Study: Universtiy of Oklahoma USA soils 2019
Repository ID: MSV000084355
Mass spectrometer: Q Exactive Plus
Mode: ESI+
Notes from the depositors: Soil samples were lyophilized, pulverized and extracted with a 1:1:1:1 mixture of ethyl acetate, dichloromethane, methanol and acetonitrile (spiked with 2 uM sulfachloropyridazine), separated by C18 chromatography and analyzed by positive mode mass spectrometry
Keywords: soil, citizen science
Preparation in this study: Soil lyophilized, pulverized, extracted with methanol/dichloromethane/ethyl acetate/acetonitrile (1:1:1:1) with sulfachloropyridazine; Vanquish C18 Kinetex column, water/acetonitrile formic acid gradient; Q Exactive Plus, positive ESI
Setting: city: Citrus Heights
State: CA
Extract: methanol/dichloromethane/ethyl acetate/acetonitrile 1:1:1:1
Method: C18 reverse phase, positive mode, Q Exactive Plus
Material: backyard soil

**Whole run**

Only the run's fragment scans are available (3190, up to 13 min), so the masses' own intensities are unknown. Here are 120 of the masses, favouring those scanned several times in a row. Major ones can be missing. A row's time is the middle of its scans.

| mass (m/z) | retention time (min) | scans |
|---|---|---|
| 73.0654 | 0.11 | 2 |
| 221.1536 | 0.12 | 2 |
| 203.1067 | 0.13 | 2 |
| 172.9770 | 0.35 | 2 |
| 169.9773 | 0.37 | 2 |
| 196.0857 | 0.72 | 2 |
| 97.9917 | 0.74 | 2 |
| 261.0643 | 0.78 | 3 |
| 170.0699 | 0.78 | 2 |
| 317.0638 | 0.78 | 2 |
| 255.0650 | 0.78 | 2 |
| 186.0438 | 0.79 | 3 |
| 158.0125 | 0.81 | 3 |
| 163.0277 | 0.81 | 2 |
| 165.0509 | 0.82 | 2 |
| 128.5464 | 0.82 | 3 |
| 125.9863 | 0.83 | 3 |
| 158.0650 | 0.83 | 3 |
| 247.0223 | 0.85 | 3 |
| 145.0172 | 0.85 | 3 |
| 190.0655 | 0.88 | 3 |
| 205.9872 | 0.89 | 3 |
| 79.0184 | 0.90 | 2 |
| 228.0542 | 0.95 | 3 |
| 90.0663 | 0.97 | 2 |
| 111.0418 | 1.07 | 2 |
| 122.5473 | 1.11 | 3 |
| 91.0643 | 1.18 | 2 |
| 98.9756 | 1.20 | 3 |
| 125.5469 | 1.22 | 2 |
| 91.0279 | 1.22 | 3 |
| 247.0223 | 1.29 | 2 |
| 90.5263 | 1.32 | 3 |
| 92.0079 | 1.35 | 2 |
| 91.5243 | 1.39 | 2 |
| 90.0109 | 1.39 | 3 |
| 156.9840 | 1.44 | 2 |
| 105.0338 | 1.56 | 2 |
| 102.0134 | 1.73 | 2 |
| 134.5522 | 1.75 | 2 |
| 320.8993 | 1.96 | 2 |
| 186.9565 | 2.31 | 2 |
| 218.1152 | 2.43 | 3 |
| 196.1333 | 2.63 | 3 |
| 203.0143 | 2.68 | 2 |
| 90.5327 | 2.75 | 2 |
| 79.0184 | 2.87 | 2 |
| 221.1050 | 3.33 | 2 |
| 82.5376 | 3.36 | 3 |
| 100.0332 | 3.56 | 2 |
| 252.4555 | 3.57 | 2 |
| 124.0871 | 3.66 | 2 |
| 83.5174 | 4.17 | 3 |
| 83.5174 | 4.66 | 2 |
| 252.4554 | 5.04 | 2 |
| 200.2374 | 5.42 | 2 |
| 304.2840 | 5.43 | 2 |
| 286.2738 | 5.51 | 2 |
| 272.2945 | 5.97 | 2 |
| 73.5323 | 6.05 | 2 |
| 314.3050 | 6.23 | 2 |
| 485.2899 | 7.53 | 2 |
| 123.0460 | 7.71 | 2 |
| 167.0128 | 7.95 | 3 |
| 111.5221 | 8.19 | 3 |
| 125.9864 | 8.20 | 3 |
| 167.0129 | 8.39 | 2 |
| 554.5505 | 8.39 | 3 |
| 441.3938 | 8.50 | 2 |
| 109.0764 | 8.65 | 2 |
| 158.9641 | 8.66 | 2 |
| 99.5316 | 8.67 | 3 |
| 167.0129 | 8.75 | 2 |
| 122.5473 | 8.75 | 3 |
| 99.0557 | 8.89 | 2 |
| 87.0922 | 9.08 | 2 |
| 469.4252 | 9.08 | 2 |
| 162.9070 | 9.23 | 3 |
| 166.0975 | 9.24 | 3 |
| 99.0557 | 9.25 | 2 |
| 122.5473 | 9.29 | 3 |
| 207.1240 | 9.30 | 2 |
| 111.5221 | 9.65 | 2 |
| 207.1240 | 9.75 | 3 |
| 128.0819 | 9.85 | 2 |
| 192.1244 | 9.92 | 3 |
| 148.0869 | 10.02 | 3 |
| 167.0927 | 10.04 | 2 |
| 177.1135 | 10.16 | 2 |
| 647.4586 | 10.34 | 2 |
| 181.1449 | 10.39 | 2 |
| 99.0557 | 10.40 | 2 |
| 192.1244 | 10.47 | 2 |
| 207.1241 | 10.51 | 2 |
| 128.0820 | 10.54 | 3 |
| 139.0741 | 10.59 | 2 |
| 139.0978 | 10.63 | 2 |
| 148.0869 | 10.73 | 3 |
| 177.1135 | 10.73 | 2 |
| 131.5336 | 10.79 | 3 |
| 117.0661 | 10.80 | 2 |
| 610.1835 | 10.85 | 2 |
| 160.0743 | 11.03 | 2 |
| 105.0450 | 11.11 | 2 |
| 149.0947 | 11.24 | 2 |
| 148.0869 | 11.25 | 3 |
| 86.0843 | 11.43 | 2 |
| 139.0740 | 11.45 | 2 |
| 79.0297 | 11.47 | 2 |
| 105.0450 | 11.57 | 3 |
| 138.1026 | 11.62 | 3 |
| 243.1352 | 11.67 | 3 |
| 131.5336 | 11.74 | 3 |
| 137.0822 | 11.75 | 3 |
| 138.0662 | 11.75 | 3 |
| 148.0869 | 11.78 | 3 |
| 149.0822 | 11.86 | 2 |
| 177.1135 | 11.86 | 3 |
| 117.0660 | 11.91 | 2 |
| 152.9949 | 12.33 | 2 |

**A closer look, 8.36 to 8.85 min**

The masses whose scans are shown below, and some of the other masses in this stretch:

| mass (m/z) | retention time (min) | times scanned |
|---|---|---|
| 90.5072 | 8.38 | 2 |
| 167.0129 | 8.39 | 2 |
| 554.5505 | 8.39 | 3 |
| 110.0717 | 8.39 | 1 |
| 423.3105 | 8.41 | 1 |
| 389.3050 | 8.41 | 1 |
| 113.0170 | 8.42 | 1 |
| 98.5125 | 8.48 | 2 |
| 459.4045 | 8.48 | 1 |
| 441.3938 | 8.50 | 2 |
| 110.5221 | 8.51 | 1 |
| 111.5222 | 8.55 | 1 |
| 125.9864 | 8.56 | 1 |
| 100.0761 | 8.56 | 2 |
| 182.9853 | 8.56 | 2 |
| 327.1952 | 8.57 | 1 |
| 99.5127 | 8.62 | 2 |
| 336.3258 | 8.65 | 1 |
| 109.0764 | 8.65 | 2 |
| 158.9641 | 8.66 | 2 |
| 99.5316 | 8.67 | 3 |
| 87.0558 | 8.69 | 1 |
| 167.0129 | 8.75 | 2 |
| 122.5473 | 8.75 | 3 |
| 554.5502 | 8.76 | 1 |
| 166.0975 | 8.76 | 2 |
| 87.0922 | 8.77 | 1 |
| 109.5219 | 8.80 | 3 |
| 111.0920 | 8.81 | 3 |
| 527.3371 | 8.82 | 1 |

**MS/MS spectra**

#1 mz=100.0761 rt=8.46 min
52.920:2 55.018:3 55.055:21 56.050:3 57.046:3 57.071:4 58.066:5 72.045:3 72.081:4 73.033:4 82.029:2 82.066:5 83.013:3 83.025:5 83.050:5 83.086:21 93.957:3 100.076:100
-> Likely formula C5H9NO ([M+H]+, ion C5H10NO+). Estimated probability 0.70.
Assigned peaks:
  55.018 = C3H3O+ (loss of C2H7N)
  55.055 = C4H7+ (loss of CH3NO)
  56.050 = C3H6N+ (loss of C2H4O)
  57.071 = C4H9+ (loss of HNCO)
  58.066 = C3H8N+ (loss of C2H2O)
  72.045 = C3H6NO+ (loss of C2H4)
  72.081 = C4H10N+ (loss of CO)
  82.066 = C5H8N+ (loss of H2O)
  83.050 = C5H7O+ (loss of NH3)
  100.076 = C5H10NO+ (precursor)

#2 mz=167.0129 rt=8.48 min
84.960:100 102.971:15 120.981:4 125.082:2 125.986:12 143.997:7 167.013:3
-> Likely calcium adduct ion: CaC5H7N2O2+. Estimated probability 0.89.

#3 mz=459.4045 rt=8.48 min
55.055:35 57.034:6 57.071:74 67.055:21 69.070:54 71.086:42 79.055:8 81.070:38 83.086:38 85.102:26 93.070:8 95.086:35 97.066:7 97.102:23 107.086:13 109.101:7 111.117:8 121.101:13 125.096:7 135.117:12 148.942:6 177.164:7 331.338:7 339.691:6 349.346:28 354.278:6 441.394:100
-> A weak lead: MG 24:0;O, C27H54O5, [M+H]+. Estimated probability 0.56.
Assigned peaks:
  55.055 = C4H7+
  57.034 = C3H5O+
  57.071 = C4H9+
  67.055 = C5H7+
  69.070 = C5H9+
  71.086 = C5H11+
  79.055 = C6H7+
  81.070 = C6H9+
  83.086 = C6H11+
  85.102 = C6H13+
  93.070 = C7H9+
  95.086 = C7H11+
  97.066 = C6H9O+
  97.102 = C7H13+
  107.086 = C8H11+
  109.101 = C8H13+
  111.117 = C8H15+
  121.101 = C9H13+
  125.096 = C8H13O+
  135.117 = C10H15+
  177.164 = C13H21+
  331.338 = C24H43+
  349.346 = C24H45O+
  441.394 = C27H53O4+ (loss of H2O)

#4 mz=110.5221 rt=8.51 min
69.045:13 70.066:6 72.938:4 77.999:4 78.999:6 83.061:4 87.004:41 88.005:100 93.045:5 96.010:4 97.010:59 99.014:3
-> Unassigned.

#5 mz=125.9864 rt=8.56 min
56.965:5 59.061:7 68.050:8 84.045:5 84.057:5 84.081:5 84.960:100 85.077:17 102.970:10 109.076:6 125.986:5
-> Likely inorganic or metal-containing ion. This scan alone may not settle the call. Estimated probability 0.71.

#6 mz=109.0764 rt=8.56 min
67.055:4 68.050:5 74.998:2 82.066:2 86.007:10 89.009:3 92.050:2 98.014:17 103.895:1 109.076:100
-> The ion is C6H9N2+.

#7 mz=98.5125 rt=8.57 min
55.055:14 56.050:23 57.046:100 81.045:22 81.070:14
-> Not annotated.

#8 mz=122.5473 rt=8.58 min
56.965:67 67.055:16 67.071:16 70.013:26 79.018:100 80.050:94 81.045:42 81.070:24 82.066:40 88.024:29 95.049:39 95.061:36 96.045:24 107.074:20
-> Unassigned.

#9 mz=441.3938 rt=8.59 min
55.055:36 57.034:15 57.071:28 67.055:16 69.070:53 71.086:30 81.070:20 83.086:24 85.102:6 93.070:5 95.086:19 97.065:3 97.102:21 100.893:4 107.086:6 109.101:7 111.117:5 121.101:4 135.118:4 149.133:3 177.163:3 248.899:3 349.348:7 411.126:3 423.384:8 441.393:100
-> Elutes with scan 3, and together they fit one molecule, C27H54O5, as [M+H]+ there and [M+H-H2O]+ here. Going by this scan only: A weak lead: MG 24:1, C27H52O4, [M+H]+. Estimated probability 0.59.
Assigned peaks:
  55.055 = C4H7+
  57.034 = C3H5O+
  57.071 = C4H9+
  67.055 = C5H7+
  69.070 = C5H9+
  71.086 = C5H11+
  81.070 = C6H9+
  83.086 = C6H11+
  85.102 = C6H13+
  93.070 = C7H9+
  95.086 = C7H11+
  97.065 = C6H9O+
  97.102 = C7H13+
  107.086 = C8H11+
  109.101 = C8H13+
  111.117 = C8H15+
  121.101 = C9H13+
  135.118 = C10H15+
  149.133 = C11H17+
  177.163 = C13H21+
  349.348 = C24H45O+ (loss of C3H8O3)
  423.384 = C27H51O3+ (loss of H2O)
  441.393 = C27H53O4+ (precursor)

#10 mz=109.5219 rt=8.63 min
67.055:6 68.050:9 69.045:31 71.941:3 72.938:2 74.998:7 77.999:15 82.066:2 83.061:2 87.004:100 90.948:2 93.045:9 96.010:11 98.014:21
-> Unassigned.

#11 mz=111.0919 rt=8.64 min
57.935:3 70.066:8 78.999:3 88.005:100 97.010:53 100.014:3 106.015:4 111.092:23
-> The ion is C6H11N2+. This scan alone may not settle the call. Much of the strong signal is not assigned to this ion.

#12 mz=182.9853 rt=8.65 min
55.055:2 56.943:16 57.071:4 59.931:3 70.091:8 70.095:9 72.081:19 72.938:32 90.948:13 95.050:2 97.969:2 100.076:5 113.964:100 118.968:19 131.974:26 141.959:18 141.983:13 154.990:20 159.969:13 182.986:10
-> Likely inorganic or metal-containing ion. Estimated probability 0.80.

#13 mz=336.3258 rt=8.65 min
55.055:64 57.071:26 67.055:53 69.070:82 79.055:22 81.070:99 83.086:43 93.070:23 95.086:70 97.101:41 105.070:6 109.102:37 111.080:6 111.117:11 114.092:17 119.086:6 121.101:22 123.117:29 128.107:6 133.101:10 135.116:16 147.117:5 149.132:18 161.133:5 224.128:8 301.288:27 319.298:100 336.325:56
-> A weak lead: FA 22:2 amide, C22H41NO, [M+H]+. Estimated probability 0.52.
Assigned peaks:
  55.055 = C4H7+
  57.071 = C4H9+
  67.055 = C5H7+
  69.070 = C5H9+
  79.055 = C6H7+
  81.070 = C6H9+
  83.086 = C6H11+
  93.070 = C7H9+
  95.086 = C7H11+
  97.101 = C7H13+
  105.070 = C8H9+
  109.102 = C8H13+
  111.080 = C7H11O+
  111.117 = C8H15+
  114.092 = C6H12NO+
  119.086 = C9H11+
  121.101 = C9H13+
  123.117 = C9H15+
  128.107 = C7H14NO+
  133.101 = C10H13+
  135.116 = C10H15+
  147.117 = C11H15+
  149.132 = C11H17+
  161.133 = C12H17+
  301.288 = C22H37+ (loss of H2O + NH3)
  319.298 = C22H39O+ (loss of NH3)
  336.325 = C22H42NO+ (precursor)

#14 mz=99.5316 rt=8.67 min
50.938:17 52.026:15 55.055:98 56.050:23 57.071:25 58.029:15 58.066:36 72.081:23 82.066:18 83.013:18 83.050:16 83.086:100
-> Not annotated.

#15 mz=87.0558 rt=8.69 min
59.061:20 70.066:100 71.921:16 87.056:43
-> Tentative composition C3H7N2O+. This scan alone may not settle the call.

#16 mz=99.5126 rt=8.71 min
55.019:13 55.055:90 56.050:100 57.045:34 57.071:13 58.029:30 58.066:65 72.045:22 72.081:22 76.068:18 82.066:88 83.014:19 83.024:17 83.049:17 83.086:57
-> Unknown.

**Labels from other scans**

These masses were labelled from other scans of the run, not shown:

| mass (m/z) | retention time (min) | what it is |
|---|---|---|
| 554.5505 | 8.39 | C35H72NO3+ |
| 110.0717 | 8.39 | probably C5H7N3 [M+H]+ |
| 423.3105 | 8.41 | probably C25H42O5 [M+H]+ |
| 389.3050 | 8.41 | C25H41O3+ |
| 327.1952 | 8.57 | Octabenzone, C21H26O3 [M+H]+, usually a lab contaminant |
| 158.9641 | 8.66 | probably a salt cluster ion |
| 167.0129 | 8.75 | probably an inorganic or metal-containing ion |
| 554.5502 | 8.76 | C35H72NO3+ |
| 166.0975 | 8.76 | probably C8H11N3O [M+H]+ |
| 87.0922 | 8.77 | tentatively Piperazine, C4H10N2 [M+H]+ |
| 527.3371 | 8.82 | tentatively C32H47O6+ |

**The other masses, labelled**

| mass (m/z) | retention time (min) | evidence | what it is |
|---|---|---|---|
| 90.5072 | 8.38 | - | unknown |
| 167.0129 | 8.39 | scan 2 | probably a calcium adduct ion |
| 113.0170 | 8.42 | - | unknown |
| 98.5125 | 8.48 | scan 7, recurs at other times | unknown (perhaps background, or a peak's tail) |
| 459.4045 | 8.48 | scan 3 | tentatively MG 24:0;O, C27H54O5 [M+H]+ |
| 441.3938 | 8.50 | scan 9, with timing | tentatively MG 24:1, C27H52O4 [M+H]+, though it may just be [M+H-H2O]+ of the molecule that gives 459.4045 (tentatively MG 24:0;O) |
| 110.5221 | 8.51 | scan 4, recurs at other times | unknown (perhaps background, or a peak's tail) |
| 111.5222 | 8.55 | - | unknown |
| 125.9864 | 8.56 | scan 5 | probably an inorganic or metal-containing ion |
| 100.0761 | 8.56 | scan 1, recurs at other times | probably C5H9NO [M+H]+ (perhaps background, or a peak's tail) |
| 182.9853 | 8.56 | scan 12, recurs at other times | probably an inorganic or metal-containing ion (perhaps background, or a peak's tail) |
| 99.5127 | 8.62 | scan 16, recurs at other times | unknown (perhaps background, or a peak's tail) |
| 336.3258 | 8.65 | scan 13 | tentatively FA 22:2 amide, C22H41NO [M+H]+, usually a lab contaminant |
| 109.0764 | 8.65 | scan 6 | probably C6H9N2+ |
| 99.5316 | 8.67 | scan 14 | unknown |
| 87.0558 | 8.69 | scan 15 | tentatively C3H7N2O+ |
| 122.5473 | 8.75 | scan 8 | unknown |
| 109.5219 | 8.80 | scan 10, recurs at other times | unknown (perhaps background, or a peak's tail) |
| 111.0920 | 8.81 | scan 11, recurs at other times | probably C6H11N2+ (the spectrum may be mixed) (perhaps background, or a peak's tail) |